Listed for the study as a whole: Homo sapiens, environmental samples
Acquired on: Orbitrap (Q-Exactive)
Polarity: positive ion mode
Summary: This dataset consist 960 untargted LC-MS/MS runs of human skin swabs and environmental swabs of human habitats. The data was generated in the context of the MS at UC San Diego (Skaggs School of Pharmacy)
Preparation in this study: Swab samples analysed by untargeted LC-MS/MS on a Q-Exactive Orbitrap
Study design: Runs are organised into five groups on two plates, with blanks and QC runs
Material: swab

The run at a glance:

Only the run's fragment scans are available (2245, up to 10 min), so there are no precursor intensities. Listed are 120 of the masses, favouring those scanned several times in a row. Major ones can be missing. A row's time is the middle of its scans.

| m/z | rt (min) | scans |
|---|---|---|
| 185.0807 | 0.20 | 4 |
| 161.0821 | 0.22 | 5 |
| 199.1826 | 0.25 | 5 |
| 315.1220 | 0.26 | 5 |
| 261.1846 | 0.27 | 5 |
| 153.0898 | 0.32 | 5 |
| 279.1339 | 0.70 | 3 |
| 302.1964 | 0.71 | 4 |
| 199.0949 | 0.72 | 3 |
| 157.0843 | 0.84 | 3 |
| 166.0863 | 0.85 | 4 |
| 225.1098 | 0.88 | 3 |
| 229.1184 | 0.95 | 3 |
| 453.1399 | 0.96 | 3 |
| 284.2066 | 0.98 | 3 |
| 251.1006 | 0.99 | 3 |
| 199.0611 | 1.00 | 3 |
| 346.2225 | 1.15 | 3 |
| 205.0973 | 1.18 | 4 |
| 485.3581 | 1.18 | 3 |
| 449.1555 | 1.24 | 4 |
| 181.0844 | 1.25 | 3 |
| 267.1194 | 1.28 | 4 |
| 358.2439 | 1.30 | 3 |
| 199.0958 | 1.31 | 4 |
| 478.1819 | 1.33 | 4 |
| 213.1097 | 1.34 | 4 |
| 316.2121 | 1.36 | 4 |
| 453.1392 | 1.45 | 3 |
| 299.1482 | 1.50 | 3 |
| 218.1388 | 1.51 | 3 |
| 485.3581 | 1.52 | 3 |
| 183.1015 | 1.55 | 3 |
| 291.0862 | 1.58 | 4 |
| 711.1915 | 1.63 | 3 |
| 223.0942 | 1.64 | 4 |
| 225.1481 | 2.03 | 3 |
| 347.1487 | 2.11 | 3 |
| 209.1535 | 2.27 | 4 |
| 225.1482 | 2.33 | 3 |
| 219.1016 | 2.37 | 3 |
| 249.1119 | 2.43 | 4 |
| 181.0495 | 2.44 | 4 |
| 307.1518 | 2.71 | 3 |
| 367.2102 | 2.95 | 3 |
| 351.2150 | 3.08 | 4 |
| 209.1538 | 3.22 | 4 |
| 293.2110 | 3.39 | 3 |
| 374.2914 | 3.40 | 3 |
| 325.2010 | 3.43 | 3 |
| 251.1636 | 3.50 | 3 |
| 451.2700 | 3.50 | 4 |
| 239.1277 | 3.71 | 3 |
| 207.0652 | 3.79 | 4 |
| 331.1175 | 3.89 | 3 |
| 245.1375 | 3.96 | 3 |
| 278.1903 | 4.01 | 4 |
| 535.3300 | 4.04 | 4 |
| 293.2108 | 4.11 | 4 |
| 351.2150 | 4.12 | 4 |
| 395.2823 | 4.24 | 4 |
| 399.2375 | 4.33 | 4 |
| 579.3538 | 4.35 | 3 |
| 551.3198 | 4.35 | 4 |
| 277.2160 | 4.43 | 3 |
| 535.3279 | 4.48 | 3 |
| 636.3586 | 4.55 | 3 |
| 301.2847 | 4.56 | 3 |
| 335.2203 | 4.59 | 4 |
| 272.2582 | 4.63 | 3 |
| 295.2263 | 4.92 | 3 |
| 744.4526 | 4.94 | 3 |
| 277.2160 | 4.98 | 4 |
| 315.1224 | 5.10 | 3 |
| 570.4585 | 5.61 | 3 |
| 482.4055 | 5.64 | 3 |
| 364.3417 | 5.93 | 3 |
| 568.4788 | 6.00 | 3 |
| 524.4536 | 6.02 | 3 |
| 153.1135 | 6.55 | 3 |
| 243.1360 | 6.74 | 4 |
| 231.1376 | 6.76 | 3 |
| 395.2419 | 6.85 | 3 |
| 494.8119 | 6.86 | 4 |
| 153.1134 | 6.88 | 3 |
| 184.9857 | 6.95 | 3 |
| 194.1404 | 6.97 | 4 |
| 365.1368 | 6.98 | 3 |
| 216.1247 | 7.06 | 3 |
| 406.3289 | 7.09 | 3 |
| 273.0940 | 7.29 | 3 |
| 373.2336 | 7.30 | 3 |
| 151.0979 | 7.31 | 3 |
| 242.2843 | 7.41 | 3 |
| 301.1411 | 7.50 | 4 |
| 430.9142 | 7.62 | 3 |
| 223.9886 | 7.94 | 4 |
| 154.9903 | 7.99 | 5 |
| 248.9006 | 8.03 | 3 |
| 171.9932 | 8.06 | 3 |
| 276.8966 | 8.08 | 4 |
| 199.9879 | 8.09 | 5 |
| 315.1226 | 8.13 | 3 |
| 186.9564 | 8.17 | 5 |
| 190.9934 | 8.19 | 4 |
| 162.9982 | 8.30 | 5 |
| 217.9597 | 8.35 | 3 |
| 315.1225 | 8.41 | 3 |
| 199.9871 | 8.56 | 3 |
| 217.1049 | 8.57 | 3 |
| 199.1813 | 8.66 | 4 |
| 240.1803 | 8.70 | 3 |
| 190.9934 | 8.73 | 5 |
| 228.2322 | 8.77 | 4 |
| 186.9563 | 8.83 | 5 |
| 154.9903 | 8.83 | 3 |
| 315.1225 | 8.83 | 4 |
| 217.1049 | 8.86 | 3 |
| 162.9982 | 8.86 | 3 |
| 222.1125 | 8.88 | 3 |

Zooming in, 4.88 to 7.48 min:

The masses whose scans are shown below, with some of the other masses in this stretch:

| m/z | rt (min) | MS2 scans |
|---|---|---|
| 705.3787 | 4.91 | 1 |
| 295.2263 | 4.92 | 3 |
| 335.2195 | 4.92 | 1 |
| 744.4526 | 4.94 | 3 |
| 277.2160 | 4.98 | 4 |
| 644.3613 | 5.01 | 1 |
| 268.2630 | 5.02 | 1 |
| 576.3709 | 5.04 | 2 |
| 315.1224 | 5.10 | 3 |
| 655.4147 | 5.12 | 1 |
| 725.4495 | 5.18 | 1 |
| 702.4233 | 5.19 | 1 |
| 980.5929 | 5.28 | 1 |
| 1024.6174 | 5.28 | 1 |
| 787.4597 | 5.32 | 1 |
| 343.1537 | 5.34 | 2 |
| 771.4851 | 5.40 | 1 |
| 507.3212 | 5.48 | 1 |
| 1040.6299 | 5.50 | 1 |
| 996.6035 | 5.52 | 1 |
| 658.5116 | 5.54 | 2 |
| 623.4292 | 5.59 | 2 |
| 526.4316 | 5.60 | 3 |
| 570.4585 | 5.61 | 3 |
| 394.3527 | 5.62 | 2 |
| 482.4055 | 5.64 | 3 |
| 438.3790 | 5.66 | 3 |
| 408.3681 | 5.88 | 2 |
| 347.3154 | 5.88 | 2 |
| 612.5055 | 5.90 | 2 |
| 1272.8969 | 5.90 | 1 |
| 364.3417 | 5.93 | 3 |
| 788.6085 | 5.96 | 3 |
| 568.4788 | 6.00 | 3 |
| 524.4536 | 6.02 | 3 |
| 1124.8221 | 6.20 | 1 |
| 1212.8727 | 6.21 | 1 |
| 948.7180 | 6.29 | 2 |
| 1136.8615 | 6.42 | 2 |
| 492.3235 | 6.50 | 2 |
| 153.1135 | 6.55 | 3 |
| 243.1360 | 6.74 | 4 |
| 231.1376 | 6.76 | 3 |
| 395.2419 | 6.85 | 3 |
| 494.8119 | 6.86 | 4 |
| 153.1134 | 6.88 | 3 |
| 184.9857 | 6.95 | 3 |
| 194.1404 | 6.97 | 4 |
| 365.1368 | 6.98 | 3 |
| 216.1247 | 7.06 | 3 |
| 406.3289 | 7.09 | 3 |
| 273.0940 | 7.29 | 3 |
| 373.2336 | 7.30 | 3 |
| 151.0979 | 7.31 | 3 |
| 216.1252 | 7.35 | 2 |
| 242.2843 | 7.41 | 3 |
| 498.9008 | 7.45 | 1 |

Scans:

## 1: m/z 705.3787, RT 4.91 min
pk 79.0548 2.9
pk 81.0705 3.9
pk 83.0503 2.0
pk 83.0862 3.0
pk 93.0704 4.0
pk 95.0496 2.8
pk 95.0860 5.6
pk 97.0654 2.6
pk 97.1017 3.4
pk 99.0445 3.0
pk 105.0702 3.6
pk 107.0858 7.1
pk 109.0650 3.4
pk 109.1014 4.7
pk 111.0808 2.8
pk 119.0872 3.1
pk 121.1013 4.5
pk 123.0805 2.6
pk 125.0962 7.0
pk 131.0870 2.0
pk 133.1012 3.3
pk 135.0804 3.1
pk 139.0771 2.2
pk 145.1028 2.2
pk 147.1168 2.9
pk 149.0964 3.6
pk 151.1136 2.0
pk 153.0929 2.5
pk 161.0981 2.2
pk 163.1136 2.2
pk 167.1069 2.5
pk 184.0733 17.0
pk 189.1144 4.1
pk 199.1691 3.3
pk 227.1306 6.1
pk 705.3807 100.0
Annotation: Fragments: 227.1306 C10H16FN4O+, 95.0860 C7H11+. Best formula C43H49FN4O4 as [M+H]+; not identified further.

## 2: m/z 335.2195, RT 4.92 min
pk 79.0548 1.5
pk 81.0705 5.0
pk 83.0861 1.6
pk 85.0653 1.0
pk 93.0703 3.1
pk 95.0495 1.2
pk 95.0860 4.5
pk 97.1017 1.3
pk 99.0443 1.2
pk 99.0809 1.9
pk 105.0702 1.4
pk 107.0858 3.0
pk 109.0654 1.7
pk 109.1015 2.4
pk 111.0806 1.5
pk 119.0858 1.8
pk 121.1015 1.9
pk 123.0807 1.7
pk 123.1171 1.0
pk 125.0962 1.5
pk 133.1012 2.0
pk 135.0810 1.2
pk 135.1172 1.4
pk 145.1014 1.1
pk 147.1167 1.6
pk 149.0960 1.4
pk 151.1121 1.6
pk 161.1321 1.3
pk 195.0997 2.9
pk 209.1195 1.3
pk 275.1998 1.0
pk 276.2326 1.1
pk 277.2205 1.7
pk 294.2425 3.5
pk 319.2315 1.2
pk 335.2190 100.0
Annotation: Fragment formulas: 95.0860 C7H11+, 93.0703 C7H9+, 81.0705 C6H9+. The ion is C18H32NaO4+. (p = 0.93)

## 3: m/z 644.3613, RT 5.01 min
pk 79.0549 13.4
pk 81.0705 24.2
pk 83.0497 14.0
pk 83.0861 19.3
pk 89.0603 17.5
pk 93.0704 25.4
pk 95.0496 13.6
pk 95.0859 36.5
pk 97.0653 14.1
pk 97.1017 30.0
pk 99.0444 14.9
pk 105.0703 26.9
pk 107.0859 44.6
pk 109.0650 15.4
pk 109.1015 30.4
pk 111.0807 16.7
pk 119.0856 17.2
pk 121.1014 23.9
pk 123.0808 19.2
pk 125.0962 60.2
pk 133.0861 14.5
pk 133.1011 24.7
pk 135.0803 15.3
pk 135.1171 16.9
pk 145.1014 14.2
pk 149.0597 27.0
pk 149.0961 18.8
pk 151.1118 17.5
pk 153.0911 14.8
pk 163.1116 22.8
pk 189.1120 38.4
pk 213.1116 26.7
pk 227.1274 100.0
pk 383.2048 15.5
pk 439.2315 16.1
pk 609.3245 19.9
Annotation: The ion is C30H55NNaO12+. Another ion of the same compound would help confirm this. (p = 0.91)

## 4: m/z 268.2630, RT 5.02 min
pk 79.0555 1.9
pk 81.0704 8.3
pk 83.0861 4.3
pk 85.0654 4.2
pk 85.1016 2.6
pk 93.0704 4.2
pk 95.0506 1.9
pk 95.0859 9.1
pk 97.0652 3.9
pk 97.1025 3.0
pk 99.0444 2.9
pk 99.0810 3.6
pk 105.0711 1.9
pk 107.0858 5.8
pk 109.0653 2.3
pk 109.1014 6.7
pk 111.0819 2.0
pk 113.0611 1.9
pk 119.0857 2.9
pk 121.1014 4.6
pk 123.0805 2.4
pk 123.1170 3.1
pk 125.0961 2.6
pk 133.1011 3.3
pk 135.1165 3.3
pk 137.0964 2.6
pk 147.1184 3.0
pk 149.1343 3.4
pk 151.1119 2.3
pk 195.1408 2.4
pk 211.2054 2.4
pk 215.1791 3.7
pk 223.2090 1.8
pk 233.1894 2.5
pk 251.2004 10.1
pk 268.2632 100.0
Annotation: Low-mass fragments fit 109.1014 C8H13+, 95.0859 C7H11+, 85.0654 C5H9O+, 83.0861 C6H11+, 81.0704 C6H9+. Formula: undetermined. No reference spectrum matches.

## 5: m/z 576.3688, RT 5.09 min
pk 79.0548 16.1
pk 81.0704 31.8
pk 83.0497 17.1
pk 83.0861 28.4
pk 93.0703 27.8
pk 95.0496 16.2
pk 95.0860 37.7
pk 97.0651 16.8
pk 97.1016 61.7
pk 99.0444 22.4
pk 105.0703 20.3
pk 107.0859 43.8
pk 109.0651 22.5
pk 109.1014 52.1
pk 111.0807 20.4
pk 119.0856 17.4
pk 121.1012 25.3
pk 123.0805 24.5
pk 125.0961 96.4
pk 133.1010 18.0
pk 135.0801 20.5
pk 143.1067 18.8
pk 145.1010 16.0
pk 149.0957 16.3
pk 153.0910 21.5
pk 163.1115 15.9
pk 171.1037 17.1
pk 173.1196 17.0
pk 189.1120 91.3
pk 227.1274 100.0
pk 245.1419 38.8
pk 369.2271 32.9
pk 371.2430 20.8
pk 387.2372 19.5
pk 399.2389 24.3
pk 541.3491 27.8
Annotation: Low-mass fragments fit 109.1014 C8H13+, 107.0859 C8H11+, 97.1016 C7H13+, 95.0860 C7H11+, 81.0704 C6H9+. Formula: undetermined. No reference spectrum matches.

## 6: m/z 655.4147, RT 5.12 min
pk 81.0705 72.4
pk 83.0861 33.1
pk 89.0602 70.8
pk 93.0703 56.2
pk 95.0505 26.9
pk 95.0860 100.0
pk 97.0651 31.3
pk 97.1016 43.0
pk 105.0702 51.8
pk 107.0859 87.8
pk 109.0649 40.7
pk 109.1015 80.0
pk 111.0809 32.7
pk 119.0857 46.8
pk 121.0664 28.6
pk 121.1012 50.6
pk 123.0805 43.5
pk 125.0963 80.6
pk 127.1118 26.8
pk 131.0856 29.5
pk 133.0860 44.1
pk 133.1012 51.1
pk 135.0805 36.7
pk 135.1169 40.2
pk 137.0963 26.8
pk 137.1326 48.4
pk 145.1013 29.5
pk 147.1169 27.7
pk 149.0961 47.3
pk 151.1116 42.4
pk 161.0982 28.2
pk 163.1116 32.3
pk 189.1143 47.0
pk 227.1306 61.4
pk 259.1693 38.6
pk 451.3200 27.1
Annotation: Low-mass fragments fit 109.1015 C8H13+, 107.0859 C8H11+, 95.0860 C7H11+, 89.0602 C4H9O2+, 81.0705 C6H9+. Possible markers: 89.0602 (polyethylene glycol unit). Tentative formulas, best first: C34H59N2O10+, score 0.09. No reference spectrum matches.

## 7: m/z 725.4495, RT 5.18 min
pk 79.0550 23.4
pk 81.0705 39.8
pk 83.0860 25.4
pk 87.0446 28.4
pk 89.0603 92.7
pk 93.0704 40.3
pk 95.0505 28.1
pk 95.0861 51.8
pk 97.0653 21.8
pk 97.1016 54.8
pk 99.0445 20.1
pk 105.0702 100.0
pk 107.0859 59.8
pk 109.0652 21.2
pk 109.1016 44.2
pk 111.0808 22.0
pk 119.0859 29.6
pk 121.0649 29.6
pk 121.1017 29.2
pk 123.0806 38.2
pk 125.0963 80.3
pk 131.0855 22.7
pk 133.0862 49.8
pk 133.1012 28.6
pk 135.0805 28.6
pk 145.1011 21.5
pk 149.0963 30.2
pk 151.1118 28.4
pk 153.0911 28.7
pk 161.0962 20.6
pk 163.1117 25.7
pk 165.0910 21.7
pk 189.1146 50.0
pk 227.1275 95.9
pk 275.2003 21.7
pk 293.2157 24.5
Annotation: Low-mass fragments fit 107.0859 C8H11+, 105.0702 C8H9+, 97.1016 C7H13+, 95.0861 C7H11+, 89.0603 C4H9O2+. Possible markers: 89.0603 (polyethylene glycol unit). Formula: undetermined. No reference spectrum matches.

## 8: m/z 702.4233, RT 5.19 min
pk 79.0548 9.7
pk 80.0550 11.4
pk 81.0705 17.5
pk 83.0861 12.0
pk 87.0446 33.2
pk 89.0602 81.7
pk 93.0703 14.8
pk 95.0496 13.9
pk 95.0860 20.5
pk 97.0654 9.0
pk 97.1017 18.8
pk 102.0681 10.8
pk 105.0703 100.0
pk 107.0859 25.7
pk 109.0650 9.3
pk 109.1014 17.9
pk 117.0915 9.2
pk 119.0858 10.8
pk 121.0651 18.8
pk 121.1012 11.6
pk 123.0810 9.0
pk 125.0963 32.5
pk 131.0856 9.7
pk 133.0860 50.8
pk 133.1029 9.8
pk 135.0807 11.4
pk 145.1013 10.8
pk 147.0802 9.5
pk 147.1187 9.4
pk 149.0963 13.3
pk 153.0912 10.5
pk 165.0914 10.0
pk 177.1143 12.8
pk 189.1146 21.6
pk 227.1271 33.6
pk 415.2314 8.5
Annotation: Low-mass fragments fit 133.0860 C6H13O3+, 107.0859 C8H11+, 105.0703 C8H9+, 89.0602 C4H9O2+, 87.0446 C4H7O2+. Possible markers: 133.0860 (polyethylene glycol unit), 89.0602 (polyethylene glycol unit). Formula: undetermined. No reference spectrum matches.

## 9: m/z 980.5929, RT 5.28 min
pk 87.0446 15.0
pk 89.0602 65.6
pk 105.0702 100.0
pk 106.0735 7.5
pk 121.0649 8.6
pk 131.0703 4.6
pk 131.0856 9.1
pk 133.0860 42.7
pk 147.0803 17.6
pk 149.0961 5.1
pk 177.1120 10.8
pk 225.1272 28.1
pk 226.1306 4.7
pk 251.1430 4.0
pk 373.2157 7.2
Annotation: Best ion formula, uncertain: C47H91KNO17+. Another ion of the same compound would help confirm this. (p = 0.51)

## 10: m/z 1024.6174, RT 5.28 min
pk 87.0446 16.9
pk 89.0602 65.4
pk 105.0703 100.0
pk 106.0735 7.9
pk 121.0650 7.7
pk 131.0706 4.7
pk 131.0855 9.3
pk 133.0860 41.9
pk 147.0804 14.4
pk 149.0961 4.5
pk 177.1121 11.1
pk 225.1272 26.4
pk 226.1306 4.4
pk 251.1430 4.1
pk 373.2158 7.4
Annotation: Best ion formula, uncertain: C49H95KNO18+. Another ion of the same compound would help confirm this. (p = 0.58)

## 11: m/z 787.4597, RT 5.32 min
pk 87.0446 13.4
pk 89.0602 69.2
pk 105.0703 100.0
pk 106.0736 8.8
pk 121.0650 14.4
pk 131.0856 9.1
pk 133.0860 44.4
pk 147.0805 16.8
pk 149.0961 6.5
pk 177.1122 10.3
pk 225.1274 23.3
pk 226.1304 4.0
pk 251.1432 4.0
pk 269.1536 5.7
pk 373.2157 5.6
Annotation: Low-mass fragments fit 133.0860 C6H13O3+, 121.0650 C8H9O+, 105.0703 C8H9+, 89.0602 C4H9O2+, 87.0446 C4H7O2+. Possible markers: 133.0860 (polyethylene glycol unit), 89.0602 (polyethylene glycol unit). Formula: undetermined. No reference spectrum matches.

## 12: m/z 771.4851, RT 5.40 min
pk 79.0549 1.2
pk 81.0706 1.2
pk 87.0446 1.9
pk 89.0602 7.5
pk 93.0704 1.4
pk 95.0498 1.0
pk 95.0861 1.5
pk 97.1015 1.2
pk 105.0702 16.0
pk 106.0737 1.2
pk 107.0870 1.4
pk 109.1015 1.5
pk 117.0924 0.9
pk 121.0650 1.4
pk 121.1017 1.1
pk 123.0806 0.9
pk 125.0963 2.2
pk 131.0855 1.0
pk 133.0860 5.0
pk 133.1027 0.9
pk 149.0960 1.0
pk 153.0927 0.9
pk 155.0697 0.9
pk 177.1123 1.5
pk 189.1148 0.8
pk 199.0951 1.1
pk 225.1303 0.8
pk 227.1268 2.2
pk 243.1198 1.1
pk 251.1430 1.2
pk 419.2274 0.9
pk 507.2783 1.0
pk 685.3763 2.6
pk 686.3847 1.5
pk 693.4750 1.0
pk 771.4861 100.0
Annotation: [M+Na]+ of C39H72O13; a weak lead is CCCCCCCCCc1ccc(OCCOCCOCCOCCOCCOCCOCCOCCOCCOCCOCCOCCO)cc1 or something close to it. Another ion of the same compound would help confirm this. (p = 0.51)

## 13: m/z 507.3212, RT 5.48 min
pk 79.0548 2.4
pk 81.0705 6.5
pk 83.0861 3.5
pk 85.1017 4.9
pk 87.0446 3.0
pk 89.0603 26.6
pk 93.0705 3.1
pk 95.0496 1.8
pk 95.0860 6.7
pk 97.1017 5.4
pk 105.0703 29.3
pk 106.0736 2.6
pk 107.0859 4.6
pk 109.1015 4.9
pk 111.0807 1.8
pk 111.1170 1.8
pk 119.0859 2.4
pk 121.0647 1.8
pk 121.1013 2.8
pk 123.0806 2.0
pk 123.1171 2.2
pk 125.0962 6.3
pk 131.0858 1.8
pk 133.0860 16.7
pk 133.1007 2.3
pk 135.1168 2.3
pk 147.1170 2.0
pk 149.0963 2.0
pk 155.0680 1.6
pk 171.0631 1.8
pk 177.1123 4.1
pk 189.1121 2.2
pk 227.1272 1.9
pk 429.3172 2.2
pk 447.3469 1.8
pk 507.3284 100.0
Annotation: Low-mass fragments fit 133.0860 C6H13O3+, 105.0703 C8H9+, 95.0860 C7H11+, 89.0603 C4H9O2+, 81.0705 C6H9+. Possible markers: 133.0860 (polyethylene glycol unit), 89.0603 (polyethylene glycol unit). Formula: undetermined. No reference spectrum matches.

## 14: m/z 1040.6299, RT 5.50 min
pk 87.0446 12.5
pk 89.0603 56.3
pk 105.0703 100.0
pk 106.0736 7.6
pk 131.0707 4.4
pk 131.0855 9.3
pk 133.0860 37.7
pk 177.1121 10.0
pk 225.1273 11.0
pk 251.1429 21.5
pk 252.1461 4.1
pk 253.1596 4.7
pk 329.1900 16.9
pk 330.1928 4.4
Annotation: Low-mass fragments fit 133.0860 C6H13O3+, 131.0855 C10H11+, 105.0703 C8H9+, 89.0603 C4H9O2+, 87.0446 C4H7O2+. Possible markers: 133.0860 (polyethylene glycol unit), 89.0603 (polyethylene glycol unit). Formula: undetermined. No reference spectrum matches.

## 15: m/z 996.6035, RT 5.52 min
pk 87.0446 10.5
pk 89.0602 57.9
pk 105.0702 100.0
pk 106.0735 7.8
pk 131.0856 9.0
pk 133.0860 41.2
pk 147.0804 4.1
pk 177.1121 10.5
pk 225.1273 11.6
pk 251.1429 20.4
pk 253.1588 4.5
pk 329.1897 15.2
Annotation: Low-mass fragments fit 133.0860 C6H13O3+, 131.0856 C10H11+, 105.0702 C8H9+, 89.0602 C4H9O2+, 87.0446 C4H7O2+. Possible markers: 133.0860 (polyethylene glycol unit), 89.0602 (polyethylene glycol unit). Formula: undetermined. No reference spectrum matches.

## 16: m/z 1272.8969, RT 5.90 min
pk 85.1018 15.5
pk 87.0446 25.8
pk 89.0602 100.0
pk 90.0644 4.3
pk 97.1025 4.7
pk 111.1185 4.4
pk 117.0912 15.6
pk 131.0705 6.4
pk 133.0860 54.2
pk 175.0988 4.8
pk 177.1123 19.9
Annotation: Assigned product ions: 177.1123 C8H17O4+, 133.0860 C6H13O3+, 89.0602 C4H9O2+, 87.0446 C4H7O2+. [M+NH4]+ of C62H126O24; a weak lead is CCCCCCCCCCCCCCCCOCCOCCOCCOCCOCCOCCOCCOCCOCCOCCOCCOCCOCCOCCOCCOCCOCCOCCOCCOCCOCCOCCOCCO or something close to it. (p = 0.51).
Structure candidates for C62H126O24 [M+NH4]+, most likely first:
  CCCCCCCCCCCCCCCCOCCOCCOCCOCCOCCOCCOCCOCCOCCOCCOCCOCCOCCOCCOCCOCCOCCOCCOCCOCCOCCOCCOCCO (0.34)
  not listed (0.66)

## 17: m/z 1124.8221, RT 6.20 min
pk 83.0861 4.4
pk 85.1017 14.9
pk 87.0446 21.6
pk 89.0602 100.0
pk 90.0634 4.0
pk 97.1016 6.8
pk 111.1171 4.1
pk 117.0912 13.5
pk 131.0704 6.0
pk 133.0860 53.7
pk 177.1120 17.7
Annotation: Peaks explained: 177.1120 C8H17O4+, 133.0860 C6H13O3+, 117.0912 C6H13O2+, 89.0602 C4H9O2+, 87.0446 C4H7O2+, 85.1017 C6H13+. [M+NH4]+ of C56H114O20; a weak lead is CCCCCCCCCCCCCCCCCCOCCOCCOCCOCCOCCOCCOCCOCCOCCOCCOCCOCCOCCOCCOCCOCCOCCOCCOCCO or something close to it. (p = 0.51).
Structure candidates for C56H114O20 [M+NH4]+, most likely first:
  CCCCCCCCCCCCCCCCCCOCCOCCOCCOCCOCCOCCOCCOCCOCCOCCOCCOCCOCCOCCOCCOCCOCCOCCOCCO (0.41)
  not listed (0.59)

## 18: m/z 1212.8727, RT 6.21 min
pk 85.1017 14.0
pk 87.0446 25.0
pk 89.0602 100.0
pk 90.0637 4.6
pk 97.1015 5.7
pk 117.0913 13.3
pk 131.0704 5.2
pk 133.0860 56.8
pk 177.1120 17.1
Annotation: Peaks explained: 177.1120 C8H17O4+, 133.0860 C6H13O3+, 117.0913 C6H13O2+, 89.0602 C4H9O2+, 87.0446 C4H7O2+, 85.1017 C6H13+. Likely formula C60H122O22 ([M+NH4]+, ion C60H126NO22+). (p = 0.81).
Structure candidates for C60H122O22 [M+NH4]+, most likely first:
  CCCCCCCCCCCCCCCCCCOCCOCCOCCOCCOCCOCCOCCOCCOCCOCCOCCOCCOCCOCCOCCOCCOCCOCCOCCOCCOCCO (0.42)
  not listed (0.58)

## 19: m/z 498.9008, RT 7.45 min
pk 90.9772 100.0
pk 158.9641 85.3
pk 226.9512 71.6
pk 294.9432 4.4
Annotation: Reads as salt cluster ion. (p = 0.96)

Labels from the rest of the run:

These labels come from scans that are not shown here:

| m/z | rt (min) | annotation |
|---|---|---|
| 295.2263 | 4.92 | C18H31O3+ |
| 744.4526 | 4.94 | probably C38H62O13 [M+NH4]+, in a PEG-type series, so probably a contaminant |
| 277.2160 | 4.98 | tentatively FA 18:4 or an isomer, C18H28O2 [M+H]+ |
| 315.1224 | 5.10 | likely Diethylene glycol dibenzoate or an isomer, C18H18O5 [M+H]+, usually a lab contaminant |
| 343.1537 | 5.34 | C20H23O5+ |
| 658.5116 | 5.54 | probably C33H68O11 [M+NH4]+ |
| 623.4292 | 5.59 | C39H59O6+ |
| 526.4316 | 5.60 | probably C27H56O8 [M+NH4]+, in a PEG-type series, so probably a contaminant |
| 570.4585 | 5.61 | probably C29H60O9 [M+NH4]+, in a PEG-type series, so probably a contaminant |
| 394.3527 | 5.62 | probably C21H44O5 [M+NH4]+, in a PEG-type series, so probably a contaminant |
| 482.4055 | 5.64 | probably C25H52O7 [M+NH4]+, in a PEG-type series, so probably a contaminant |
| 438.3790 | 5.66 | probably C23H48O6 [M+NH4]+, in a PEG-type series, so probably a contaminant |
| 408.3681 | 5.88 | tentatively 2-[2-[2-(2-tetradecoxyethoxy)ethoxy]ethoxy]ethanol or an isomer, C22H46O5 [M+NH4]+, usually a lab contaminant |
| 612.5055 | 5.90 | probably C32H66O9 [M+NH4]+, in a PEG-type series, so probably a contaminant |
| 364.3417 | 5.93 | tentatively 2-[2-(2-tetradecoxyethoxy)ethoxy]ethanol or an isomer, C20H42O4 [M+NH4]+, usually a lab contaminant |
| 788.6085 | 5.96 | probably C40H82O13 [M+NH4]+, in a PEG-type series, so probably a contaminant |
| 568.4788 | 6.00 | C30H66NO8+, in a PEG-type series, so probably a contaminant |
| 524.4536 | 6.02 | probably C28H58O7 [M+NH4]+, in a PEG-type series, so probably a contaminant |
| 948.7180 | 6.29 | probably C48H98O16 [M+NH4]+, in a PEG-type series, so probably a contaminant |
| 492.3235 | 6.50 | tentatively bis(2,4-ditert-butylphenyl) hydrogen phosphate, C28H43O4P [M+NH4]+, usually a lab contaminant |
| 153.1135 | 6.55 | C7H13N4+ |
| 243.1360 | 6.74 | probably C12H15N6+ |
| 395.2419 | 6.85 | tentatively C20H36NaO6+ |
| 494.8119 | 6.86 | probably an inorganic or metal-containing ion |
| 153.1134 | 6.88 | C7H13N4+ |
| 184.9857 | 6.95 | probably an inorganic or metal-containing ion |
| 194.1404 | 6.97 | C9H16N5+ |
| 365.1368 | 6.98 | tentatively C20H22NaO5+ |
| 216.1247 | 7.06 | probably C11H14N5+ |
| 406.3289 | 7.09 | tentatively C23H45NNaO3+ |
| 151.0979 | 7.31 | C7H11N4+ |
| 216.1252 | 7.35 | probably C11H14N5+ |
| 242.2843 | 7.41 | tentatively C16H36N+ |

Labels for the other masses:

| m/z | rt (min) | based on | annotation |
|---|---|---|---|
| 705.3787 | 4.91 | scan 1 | probably C43H49FN4O4 [M+H]+ |
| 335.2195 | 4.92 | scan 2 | C18H32NaO4+ |
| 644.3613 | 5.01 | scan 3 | probably C30H55NNaO12+ |
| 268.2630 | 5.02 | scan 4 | unknown |
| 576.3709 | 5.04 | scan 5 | unknown |
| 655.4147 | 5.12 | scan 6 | unknown |
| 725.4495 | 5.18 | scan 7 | unknown |
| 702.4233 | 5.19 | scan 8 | unknown |
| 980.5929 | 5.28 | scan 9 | tentatively C47H91KNO17+, in a PEG-type series, so probably a contaminant |
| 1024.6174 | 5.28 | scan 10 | tentatively C49H95KNO18+, in a PEG-type series, so probably a contaminant |
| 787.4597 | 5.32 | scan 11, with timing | probably [M+K]+ of the molecule that gives 771.4851 (C39H72O13), usually a lab contaminant |
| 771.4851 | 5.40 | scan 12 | tentatively CCCCCCCCCc1ccc(OCCOCCOCCOCCOCCOCCOCCOCCOCCOCCOCCOCCO)cc1 or an isomer, C39H72O13 [M+Na]+, usually a lab contaminant |
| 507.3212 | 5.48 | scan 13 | unknown |
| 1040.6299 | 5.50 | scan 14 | unknown |
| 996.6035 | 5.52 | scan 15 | unknown |
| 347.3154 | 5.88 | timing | probably [M+H]+ of the molecule that gives 364.3417 (tentatively 2-[2-(2-tetradecoxyethoxy)ethoxy]ethanol or an isomer), usually a lab contaminant |
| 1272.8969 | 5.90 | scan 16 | tentatively CCCCCCCCCCCCCCCCOCCOCCOCCOCCOCCOCCOCCOCCOCCOCCOCCOCCOCCOCCOCCOCCOCCOCCOCCOCCOCCOCCOCCO or an isomer, C62H126O24 [M+NH4]+, usually a lab contaminant |
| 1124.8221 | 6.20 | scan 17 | tentatively CCCCCCCCCCCCCCCCCCOCCOCCOCCOCCOCCOCCOCCOCCOCCOCCOCCOCCOCCOCCOCCOCCOCCOCCOCCO or an isomer, C56H114O20 [M+NH4]+, usually a lab contaminant |
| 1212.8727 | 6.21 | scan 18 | probably C60H122O22 [M+NH4]+, in a PEG-type series, so probably a contaminant |
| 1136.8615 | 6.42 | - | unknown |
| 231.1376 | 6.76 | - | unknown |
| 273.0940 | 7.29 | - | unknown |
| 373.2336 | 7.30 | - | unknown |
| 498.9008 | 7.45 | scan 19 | probably a salt cluster ion |

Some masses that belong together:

- At 5.40 min, 2 masses probably come from one molecule, tentatively CCCCCCCCCc1ccc(OCCOCCOCCOCCOCCOCCOCCOCCOCCOCCOCCOCCO)cc1 or an isomer (C39H72O13), usually a lab contaminant: 771.4851 [M+Na]+ and 787.4597 [M+K]+.
- At 5.93 min, 2 masses probably come from one molecule, tentatively 2-[2-(2-tetradecoxyethoxy)ethoxy]ethanol or an isomer (C20H42O4), usually a lab contaminant: 364.3417 [M+NH4]+ and 347.3154 [M+H]+.